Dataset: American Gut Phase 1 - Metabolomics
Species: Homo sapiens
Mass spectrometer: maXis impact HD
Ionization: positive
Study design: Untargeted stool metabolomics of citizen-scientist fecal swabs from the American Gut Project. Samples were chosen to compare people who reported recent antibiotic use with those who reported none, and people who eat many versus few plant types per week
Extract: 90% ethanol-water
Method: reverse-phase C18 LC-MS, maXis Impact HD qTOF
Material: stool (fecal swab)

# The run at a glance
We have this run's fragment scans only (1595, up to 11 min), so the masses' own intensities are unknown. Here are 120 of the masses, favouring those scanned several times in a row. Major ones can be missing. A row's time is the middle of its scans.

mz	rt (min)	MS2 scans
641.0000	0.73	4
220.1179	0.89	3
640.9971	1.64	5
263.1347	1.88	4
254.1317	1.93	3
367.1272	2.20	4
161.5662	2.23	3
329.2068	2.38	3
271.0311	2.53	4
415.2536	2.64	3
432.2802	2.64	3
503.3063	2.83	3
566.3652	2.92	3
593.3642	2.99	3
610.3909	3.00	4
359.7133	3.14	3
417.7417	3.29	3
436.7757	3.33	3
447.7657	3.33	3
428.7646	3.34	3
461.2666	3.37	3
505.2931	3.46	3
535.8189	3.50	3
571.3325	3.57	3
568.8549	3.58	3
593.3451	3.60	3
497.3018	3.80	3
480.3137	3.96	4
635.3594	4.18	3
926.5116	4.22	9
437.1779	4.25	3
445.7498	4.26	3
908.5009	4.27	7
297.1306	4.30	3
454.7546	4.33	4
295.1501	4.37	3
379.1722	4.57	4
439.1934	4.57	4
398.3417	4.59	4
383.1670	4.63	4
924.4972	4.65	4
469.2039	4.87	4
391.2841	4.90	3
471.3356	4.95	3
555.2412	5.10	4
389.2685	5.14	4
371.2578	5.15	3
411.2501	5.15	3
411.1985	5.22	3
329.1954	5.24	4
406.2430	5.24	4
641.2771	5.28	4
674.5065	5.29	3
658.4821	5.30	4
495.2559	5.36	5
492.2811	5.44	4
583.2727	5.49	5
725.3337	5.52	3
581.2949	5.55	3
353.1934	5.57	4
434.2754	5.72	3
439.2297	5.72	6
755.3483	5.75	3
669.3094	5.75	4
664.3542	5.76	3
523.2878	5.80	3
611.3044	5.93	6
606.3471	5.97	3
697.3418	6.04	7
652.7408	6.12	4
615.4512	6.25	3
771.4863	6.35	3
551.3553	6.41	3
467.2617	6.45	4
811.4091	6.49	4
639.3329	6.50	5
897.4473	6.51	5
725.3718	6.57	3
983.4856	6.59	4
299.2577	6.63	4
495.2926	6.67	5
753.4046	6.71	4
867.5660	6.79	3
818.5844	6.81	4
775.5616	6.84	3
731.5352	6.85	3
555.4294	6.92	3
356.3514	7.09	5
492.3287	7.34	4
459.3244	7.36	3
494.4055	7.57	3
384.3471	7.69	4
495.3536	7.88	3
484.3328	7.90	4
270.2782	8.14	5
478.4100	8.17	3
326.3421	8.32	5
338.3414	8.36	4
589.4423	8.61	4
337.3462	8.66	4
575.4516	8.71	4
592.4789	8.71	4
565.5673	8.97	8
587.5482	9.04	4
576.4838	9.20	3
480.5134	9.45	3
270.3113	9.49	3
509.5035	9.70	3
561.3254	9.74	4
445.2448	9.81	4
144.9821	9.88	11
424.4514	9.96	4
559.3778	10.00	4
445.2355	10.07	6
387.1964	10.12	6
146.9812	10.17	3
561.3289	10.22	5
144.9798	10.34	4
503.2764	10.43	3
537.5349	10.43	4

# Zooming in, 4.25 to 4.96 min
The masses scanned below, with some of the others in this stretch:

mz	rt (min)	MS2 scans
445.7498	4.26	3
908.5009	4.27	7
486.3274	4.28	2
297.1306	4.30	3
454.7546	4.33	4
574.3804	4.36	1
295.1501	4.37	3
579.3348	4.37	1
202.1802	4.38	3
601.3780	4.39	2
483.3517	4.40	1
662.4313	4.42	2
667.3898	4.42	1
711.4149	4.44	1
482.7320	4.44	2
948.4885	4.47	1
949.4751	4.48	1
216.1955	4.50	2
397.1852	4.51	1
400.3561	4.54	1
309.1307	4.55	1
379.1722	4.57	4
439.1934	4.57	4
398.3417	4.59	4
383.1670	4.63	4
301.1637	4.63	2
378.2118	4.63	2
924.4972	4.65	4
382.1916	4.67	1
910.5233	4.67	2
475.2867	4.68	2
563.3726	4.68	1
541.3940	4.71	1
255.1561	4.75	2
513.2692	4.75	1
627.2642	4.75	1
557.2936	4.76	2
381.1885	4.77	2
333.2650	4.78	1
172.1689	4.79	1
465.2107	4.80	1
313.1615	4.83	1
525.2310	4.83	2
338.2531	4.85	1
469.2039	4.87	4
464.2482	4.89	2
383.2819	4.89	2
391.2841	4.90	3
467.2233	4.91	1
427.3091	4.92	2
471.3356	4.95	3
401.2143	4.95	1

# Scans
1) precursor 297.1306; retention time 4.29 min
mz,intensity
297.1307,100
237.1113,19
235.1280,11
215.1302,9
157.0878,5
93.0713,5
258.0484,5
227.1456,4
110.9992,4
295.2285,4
Ion formula probably C13H22NaO6+. A better scan would help confirm this.

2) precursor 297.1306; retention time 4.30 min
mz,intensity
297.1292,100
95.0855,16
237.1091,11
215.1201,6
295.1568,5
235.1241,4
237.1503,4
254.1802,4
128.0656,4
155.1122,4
Ion formula C13H22NaO6+; adduct and structure open. A better scan would help confirm this.

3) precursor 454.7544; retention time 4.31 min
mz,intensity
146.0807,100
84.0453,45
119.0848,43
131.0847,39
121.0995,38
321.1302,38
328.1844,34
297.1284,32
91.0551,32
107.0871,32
Small ions: 146.0807 C6H12NO3+, 131.0847 C10H11+, 119.0848 C9H11+.

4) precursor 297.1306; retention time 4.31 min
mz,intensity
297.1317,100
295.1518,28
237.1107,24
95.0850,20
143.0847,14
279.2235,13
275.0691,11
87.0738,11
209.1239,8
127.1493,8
Ion formula C13H22NaO6+; adduct and structure open. A better scan would help confirm this.

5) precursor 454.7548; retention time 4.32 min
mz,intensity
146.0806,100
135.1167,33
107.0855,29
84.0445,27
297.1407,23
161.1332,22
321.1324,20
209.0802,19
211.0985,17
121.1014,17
Small ions: 146.0806 C6H12NO3+, 135.1167 C10H15+, 121.1014 C9H13+, 107.0855 C8H11+, 84.0445 C4H6NO+. Commonly read as 84.0445 (glutamate or glutamine fragment), though other structures fit.

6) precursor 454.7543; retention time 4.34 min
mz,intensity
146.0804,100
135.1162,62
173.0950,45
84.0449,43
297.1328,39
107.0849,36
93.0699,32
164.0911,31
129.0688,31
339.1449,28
Small ions: 146.0804 C6H12NO3+, 135.1162 C10H15+, 129.0688 C10H9+, 107.0849 C8H11+, 93.0699 C7H9+, 84.0449 C4H6NO+. Commonly read as 84.0449 (glutamate or glutamine fragment), though other structures fit.

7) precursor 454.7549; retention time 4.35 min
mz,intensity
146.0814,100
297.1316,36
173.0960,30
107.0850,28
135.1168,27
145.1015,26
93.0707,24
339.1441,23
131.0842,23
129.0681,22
Small ions: 146.0814 C6H12NO3+, 145.1015 C11H13+, 135.1168 C10H15+, 107.0850 C8H11+.

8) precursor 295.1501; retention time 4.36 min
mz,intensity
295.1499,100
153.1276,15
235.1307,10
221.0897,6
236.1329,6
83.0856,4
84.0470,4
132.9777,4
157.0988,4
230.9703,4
Ion formula probably C14H24NaO5+. A better scan would help confirm this.

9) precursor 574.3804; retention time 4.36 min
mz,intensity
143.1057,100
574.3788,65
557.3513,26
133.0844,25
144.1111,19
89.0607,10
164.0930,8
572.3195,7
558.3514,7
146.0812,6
Ion formula C26H56NO12+; adduct and structure open.
Peaks:
143.1057 = C8H15O2+
146.0812 = C6H12NO3+
557.3513 = C26H53O12+ (loss of NH3)
574.3788 = precursor

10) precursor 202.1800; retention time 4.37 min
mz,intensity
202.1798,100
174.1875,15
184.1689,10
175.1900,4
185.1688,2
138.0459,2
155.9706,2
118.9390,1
Ion formula C11H24NO2+; adduct and structure open. A better scan would help confirm this.

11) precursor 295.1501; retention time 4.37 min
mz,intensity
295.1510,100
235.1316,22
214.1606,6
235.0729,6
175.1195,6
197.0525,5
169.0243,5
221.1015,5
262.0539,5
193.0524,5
Ion formula probably C14H24NaO5+. A better scan would help confirm this.

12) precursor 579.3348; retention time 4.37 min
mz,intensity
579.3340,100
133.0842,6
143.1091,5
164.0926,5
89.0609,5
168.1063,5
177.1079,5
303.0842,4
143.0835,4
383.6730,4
Ion formula C26H52NaO12+; adduct and structure open. Another ion of the same compound would help confirm this.

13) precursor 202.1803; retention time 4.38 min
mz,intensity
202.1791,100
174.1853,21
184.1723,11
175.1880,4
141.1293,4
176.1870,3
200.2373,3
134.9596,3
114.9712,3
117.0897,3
Ion formula C11H24NO2+; adduct and structure open. A better scan would help confirm this.

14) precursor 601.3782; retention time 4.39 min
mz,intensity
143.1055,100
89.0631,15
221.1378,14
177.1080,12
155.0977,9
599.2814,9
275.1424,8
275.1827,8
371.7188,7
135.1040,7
Ion formula probably C28H57O13+. A better scan would help confirm this.
Peaks:
143.1055 = C8H15O2+
221.1378 = C10H21O5+
275.1424 = C20H19O+

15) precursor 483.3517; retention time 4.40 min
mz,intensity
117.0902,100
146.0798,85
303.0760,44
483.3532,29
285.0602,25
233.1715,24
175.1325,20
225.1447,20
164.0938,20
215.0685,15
Ion formula C24H51O9+; adduct and structure open. A better scan would help confirm this.

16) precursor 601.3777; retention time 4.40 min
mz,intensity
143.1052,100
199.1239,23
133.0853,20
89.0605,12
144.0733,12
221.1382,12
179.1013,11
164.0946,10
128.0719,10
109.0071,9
Ion formula probably C28H57O13+. A better scan would help confirm this.

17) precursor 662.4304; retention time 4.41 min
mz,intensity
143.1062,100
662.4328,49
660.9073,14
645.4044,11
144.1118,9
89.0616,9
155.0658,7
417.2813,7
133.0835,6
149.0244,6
Ion formula C30H64NO14+; adduct and structure open. A better scan would help confirm this.
Peaks:
143.1062 = C8H15O2+
645.4044 = C30H61O14+ (loss of NH3)
662.4328 = precursor

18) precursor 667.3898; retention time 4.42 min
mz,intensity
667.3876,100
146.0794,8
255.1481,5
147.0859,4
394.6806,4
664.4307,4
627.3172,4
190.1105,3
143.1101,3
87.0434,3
Ion formula probably C30H60NaO14+. Another ion of the same compound would help confirm this.

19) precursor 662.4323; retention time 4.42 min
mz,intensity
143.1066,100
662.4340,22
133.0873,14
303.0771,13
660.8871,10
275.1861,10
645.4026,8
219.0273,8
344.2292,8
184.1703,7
Ion formula probably C30H64NO14+.
Peaks:
143.1066 = C8H15O2+
184.1703 = C11H22NO+
219.0273 = C11H7O5+
275.1861 = C14H27O5+
645.4026 = C30H61O14+ (loss of NH3)
662.4340 = precursor

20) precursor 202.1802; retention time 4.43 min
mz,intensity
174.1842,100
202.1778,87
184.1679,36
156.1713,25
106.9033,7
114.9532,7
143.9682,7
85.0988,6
Neutral losses: CO to 174.1842. Small ions: 174.1842 C10H24NO+.

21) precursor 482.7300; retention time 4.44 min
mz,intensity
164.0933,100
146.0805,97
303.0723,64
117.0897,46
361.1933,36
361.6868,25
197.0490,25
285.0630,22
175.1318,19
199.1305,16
Small ions: 146.0805 C6H12NO3+.

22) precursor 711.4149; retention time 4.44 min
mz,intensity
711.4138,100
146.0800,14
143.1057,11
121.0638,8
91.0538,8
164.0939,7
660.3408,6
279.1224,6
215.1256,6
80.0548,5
Ion formula probably C32H64NaO15+. Another ion of the same compound would help confirm this.

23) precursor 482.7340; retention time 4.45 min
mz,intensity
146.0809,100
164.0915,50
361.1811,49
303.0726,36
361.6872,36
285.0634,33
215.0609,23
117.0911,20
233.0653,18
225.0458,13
Small ions: 146.0809 C6H12NO3+, 117.0911 C6H13O2+.

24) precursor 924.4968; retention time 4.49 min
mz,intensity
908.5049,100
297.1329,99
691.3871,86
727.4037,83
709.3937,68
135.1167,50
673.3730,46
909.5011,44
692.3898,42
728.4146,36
Ion C47H74NO17+, likely [M+H]+ of C47H73NO17; structure open.
Peaks:
135.1167 = C10H15+
297.1329 = C15H21O6+
691.3871 = C34H59O14+
727.4037 = C41H59O11+
728.4146 = C44H58NO8+
Structure candidates for C47H73NO17 [M+H]+, most likely first:
CC1C=CC=CC=CC=CC=CC=CC=CC(OC2OC(C)C(O)C(N)C2O)CC2OC(O)(CC(O)C(O)CCC(O)CC(O)CC(O)CC(=O)OC(C)C(C)C1O)CC(O)C2C(=O)O: 0.18
AmBiosone, CC1C=CC=CC=CC=CC=CC=CC=CC(OC2OC(C)C(O)C(N)C2O)CC2OC(O)(CC(O)CC(O)CCC(O)C(O)CC(O)CC(=O)OC(C)C(C)C1O)CC(O)C2C(=O)O: 0.15
Amphotericin B, CC1C=CC=CC=CC=CC=CC=CC=CC(OC2OC(C)C(O)C(N)C2O)CC2OC(O)(CC(O)CC(O)C(O)CCC(O)CC(O)CC(=O)OC(C)C(C)C1O)CC(O)C2C(=O)O: 0.11
CC1C=CC=CCCC=CC=CC=CC=CC(OC2OC(C)C(O)C(N)C2O)CC2OC(O)(CC(=O)C2C(=O)O)CC(O)C(O)CCC(O)CC(O)CC(O)CC(=O)OC(C)C(C)C1O: 0.08
CC1C=CC=CC=CC=CC=CC=CC=CC(OC2OC(C)C(O)C(N)C2O)CC2OC(CC(O)C2C(=O)O)C(O)C(O)CC(O)C(O)CCC(O)CC(O)CC(=O)OC(C)C(C)C1O: 0.04
something else: 0.44

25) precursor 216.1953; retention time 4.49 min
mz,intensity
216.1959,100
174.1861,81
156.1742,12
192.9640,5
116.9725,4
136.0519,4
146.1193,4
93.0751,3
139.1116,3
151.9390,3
Ion formula C12H26NO2+; adduct and structure open. A better scan would help confirm this.

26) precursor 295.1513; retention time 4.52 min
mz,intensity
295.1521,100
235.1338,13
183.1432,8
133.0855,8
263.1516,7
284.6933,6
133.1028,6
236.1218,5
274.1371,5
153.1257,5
Ion formula probably C14H24NaO5+. A better scan would help confirm this.

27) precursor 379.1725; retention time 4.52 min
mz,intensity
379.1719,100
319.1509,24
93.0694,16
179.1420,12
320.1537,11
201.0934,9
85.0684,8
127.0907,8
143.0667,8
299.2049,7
Ion formula probably C18H28NaO7+.
Peaks:
93.0694 = C7H9+
143.0667 = C5H12NaO3+
179.1420 = C12H19O+
319.1509 = C16H24NaO5+ (loss of C2H4O2)
379.1719 = precursor

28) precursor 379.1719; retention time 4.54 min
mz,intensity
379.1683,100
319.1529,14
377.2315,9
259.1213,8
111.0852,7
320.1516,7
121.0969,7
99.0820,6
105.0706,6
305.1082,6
Small ions: 121.0969 C4H13N2O2+, 105.0706 C8H9+.

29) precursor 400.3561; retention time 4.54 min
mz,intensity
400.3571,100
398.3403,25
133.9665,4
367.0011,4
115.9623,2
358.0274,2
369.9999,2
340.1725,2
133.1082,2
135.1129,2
Ion formula C27H46NO+; adduct and structure open. A better scan would help confirm this.

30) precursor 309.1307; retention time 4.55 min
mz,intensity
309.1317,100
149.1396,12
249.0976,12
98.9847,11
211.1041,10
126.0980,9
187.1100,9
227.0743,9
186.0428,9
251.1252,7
Ion formula probably C14H22NaO6+. A better scan would help confirm this.

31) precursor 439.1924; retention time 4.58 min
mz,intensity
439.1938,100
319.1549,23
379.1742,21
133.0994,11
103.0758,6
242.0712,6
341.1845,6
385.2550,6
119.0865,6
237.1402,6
Ion formula C20H32NaO9+; adduct and structure open. A better scan would help confirm this.

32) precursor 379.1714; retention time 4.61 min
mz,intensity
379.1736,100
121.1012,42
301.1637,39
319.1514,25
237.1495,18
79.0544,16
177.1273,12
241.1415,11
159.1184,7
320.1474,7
Ion C18H28NaO7+, likely [M+Na]+ of C18H28O7; structure open. Class: Carboxylic acids and derivatives.
Peaks:
79.0544 = C6H7+
121.1012 = C9H13+
177.1273 = C12H17O+
237.1495 = C14H21O3+
301.1637 = C15H25O6+ (loss of C3H3NaO)
319.1514 = C16H24NaO5+ (loss of C2H4O2)
379.1736 = precursor

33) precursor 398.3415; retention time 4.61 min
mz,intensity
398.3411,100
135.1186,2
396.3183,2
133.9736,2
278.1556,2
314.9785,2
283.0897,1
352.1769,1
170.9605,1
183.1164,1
Ion formula probably C27H44NO+. A better scan would help confirm this.

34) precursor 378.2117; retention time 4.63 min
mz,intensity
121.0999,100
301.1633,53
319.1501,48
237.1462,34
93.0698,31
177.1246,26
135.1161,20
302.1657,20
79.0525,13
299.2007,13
Ion formula probably C17H32NO8+.

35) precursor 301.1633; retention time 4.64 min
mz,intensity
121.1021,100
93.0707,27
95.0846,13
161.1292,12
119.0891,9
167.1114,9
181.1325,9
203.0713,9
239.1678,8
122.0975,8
Ion formula C15H25O6+; adduct and structure open. A better scan would help confirm this.

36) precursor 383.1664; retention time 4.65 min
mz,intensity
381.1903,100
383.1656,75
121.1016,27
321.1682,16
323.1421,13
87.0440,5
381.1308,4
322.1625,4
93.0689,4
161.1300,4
Ion formula probably C17H28NaO8+. A better scan would help confirm this.

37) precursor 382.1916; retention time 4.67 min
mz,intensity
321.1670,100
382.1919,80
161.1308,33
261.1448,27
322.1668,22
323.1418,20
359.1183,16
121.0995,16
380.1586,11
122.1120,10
Ion C18H30NaO7+, likely [M+Na]+ of C18H30O7; structure open. What was isolated is the M+1 isotope of that ion.

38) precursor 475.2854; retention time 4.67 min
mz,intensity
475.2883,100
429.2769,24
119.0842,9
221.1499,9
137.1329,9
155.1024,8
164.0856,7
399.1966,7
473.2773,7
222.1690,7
Small ions: 137.1329 C10H17+.

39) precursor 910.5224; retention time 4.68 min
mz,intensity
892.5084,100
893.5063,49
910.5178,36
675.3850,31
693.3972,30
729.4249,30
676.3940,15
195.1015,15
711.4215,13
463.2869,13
Ion formula probably C50H64N13O4+. Another ion of the same compound would help confirm this.
Peaks:
195.1015 = C11H15O3+
892.5084 = C50H62N13O3+ (loss of H2O)
910.5178 = precursor

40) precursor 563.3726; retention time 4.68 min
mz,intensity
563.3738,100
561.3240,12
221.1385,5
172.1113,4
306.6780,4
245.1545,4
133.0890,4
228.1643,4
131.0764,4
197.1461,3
Ion formula probably C27H56NaO10+. Another ion of the same compound would help confirm this.

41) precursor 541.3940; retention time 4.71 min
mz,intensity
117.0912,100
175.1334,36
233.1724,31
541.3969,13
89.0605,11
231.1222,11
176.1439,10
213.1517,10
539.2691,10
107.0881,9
Likely PPG (9), CC(O)COC(C)COC(C)COC(C)COC(C)COC(C)COC(C)COC(C)COC(C)CO (C27H56O10, [M+H]+). Class: Organooxygen compounds.
Peaks:
89.0605 = C4H9O2+
117.0912 = C6H13O2+
175.1334 = C9H19O3+
231.1222 = C11H19O5+
541.3969 = precursor
Structure candidates for C27H56O10 [M+H]+, most likely first:
PPG (9), CC(O)COC(C)COC(C)COC(C)COC(C)COC(C)COC(C)COC(C)COC(C)CO: 0.83
something else: 0.17

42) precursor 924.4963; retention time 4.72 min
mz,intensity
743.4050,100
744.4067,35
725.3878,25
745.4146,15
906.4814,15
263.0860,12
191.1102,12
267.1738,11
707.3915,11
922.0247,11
[M+H]+ of C47H73NO17: Amphotericin B, CC1C=CC=CC=CC=CC=CC=CC=CC(OC2OC(C)C(O)C(N)C2O)CC2OC(O)(CC(O)CC(O)C(O)CCC(O)CC(O)CC(=O)OC(C)C(C)C1O)CC(O)C2C(=O)O, or an isomer much like it.
Peaks:
263.0860 = C21H11+
267.1738 = C19H23O+
743.4050 = C34H63O17+
745.4146 = C41H61O12+
906.4814 = C47H72NO16+ (loss of H2O)
Structure candidates for C47H73NO17 [M+H]+, most likely first:
Amphotericin B, CC1C=CC=CC=CC=CC=CC=CC=CC(OC2OC(C)C(O)C(N)C2O)CC2OC(O)(CC(O)CC(O)C(O)CCC(O)CC(O)CC(=O)OC(C)C(C)C1O)CC(O)C2C(=O)O: 0.34
AmBiosone, CC1C=CC=CC=CC=CC=CC=CC=CC(OC2OC(C)C(O)C(N)C2O)CC2OC(O)(CC(O)CC(O)CCC(O)C(O)CC(O)CC(=O)OC(C)C(C)C1O)CC(O)C2C(=O)O: 0.15
CC1C=CC=CC=CC=CC=CC=CC=CC(OC2OC(C)C(O)C(N)C2O)CC2OC(O)(CC(O)C(O)CCC(O)CC(O)CC(O)CC(=O)OC(C)C(C)C1O)CC(O)C2C(=O)O: 0.12
CC1C=CC=CC=CC=CC=CC=CC=CC(OC2OC(C)C(O)C(N)C2O)CC(O)C(C(=O)O)C(O)CC(=O)CC(O)CC(O)C(O)CCC(O)CC(O)CC(=O)OC(C)C(C)C1O: 0.04
something else: 0.35

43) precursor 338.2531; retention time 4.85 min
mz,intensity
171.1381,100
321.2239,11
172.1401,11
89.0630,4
Ion formula C16H36NO6+; adduct and structure open. Another ion of the same compound would help confirm this.
Peaks:
171.1381 = C10H19O2+

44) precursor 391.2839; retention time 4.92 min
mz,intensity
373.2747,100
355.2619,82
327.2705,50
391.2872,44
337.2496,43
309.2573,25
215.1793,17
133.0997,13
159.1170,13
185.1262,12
Ion formula C24H39O4+; adduct and structure open. Class: Steroids and steroid derivatives.
Peaks:
159.1170 = C12H15+
215.1793 = C16H23+
309.2573 = C23H33+
355.2619 = C24H35O2+ (loss of 2 H2O)
373.2747 = C24H37O3+ (loss of H2O)
391.2872 = precursor

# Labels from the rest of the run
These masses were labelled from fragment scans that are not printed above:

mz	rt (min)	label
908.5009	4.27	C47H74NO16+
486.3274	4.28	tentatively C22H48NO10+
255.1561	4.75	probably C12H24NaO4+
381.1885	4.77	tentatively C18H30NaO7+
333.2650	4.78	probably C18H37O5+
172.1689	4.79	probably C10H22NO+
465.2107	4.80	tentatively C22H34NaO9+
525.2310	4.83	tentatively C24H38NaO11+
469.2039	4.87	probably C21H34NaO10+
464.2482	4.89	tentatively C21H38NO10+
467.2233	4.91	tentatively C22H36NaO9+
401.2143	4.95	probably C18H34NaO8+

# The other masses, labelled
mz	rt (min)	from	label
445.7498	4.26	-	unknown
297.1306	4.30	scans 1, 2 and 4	tentatively C13H22NaO6+
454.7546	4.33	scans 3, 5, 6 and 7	unknown
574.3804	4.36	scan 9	C26H56NO12+
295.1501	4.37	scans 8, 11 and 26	tentatively C14H24NaO5+
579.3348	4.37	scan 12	probably C26H52NaO12+
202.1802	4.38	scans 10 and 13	probably C11H24NO2+
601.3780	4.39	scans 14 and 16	tentatively C28H57O13+
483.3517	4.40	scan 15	probably C24H51O9+
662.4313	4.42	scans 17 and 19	probably C30H64NO14+
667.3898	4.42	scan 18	tentatively C30H60NaO14+
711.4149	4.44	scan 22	tentatively C32H64NaO15+
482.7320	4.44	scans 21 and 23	unknown
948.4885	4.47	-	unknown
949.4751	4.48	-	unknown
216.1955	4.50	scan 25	probably C12H26NO2+
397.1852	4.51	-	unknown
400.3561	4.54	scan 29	probably C27H46NO+
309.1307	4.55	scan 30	tentatively C14H22NaO6+
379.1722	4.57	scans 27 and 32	probably C18H28O7 [M+Na]+
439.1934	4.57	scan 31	probably C20H32NaO9+
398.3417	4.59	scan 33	tentatively C27H44NO+
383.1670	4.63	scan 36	tentatively C17H28NaO8+
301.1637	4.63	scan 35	probably C15H25O6+
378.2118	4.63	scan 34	tentatively C17H32NO8+
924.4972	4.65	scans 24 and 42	Amphotericin B or an isomer, C47H73NO17 [M+H]+
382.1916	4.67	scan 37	perhaps an isotope peak of C18H30NaO7+
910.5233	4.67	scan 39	tentatively C50H64N13O4+
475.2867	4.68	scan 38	unknown
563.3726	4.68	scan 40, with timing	probably [M+Na]+ of the molecule that gives 541.3940 (likely PPG (9)), usually a lab contaminant
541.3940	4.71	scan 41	likely PPG (9), C27H56O10 [M+H]+, usually a lab contaminant
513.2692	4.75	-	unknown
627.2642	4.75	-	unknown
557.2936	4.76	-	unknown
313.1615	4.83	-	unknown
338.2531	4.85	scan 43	probably C16H36NO6+
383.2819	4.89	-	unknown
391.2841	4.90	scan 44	C24H39O4+
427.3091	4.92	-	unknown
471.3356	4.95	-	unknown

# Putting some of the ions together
- At 4.71 min, 2 masses probably come from one molecule, likely PPG (9) (C27H56O10), usually a lab contaminant: 541.3940 [M+H]+ and 563.3726 [M+Na]+.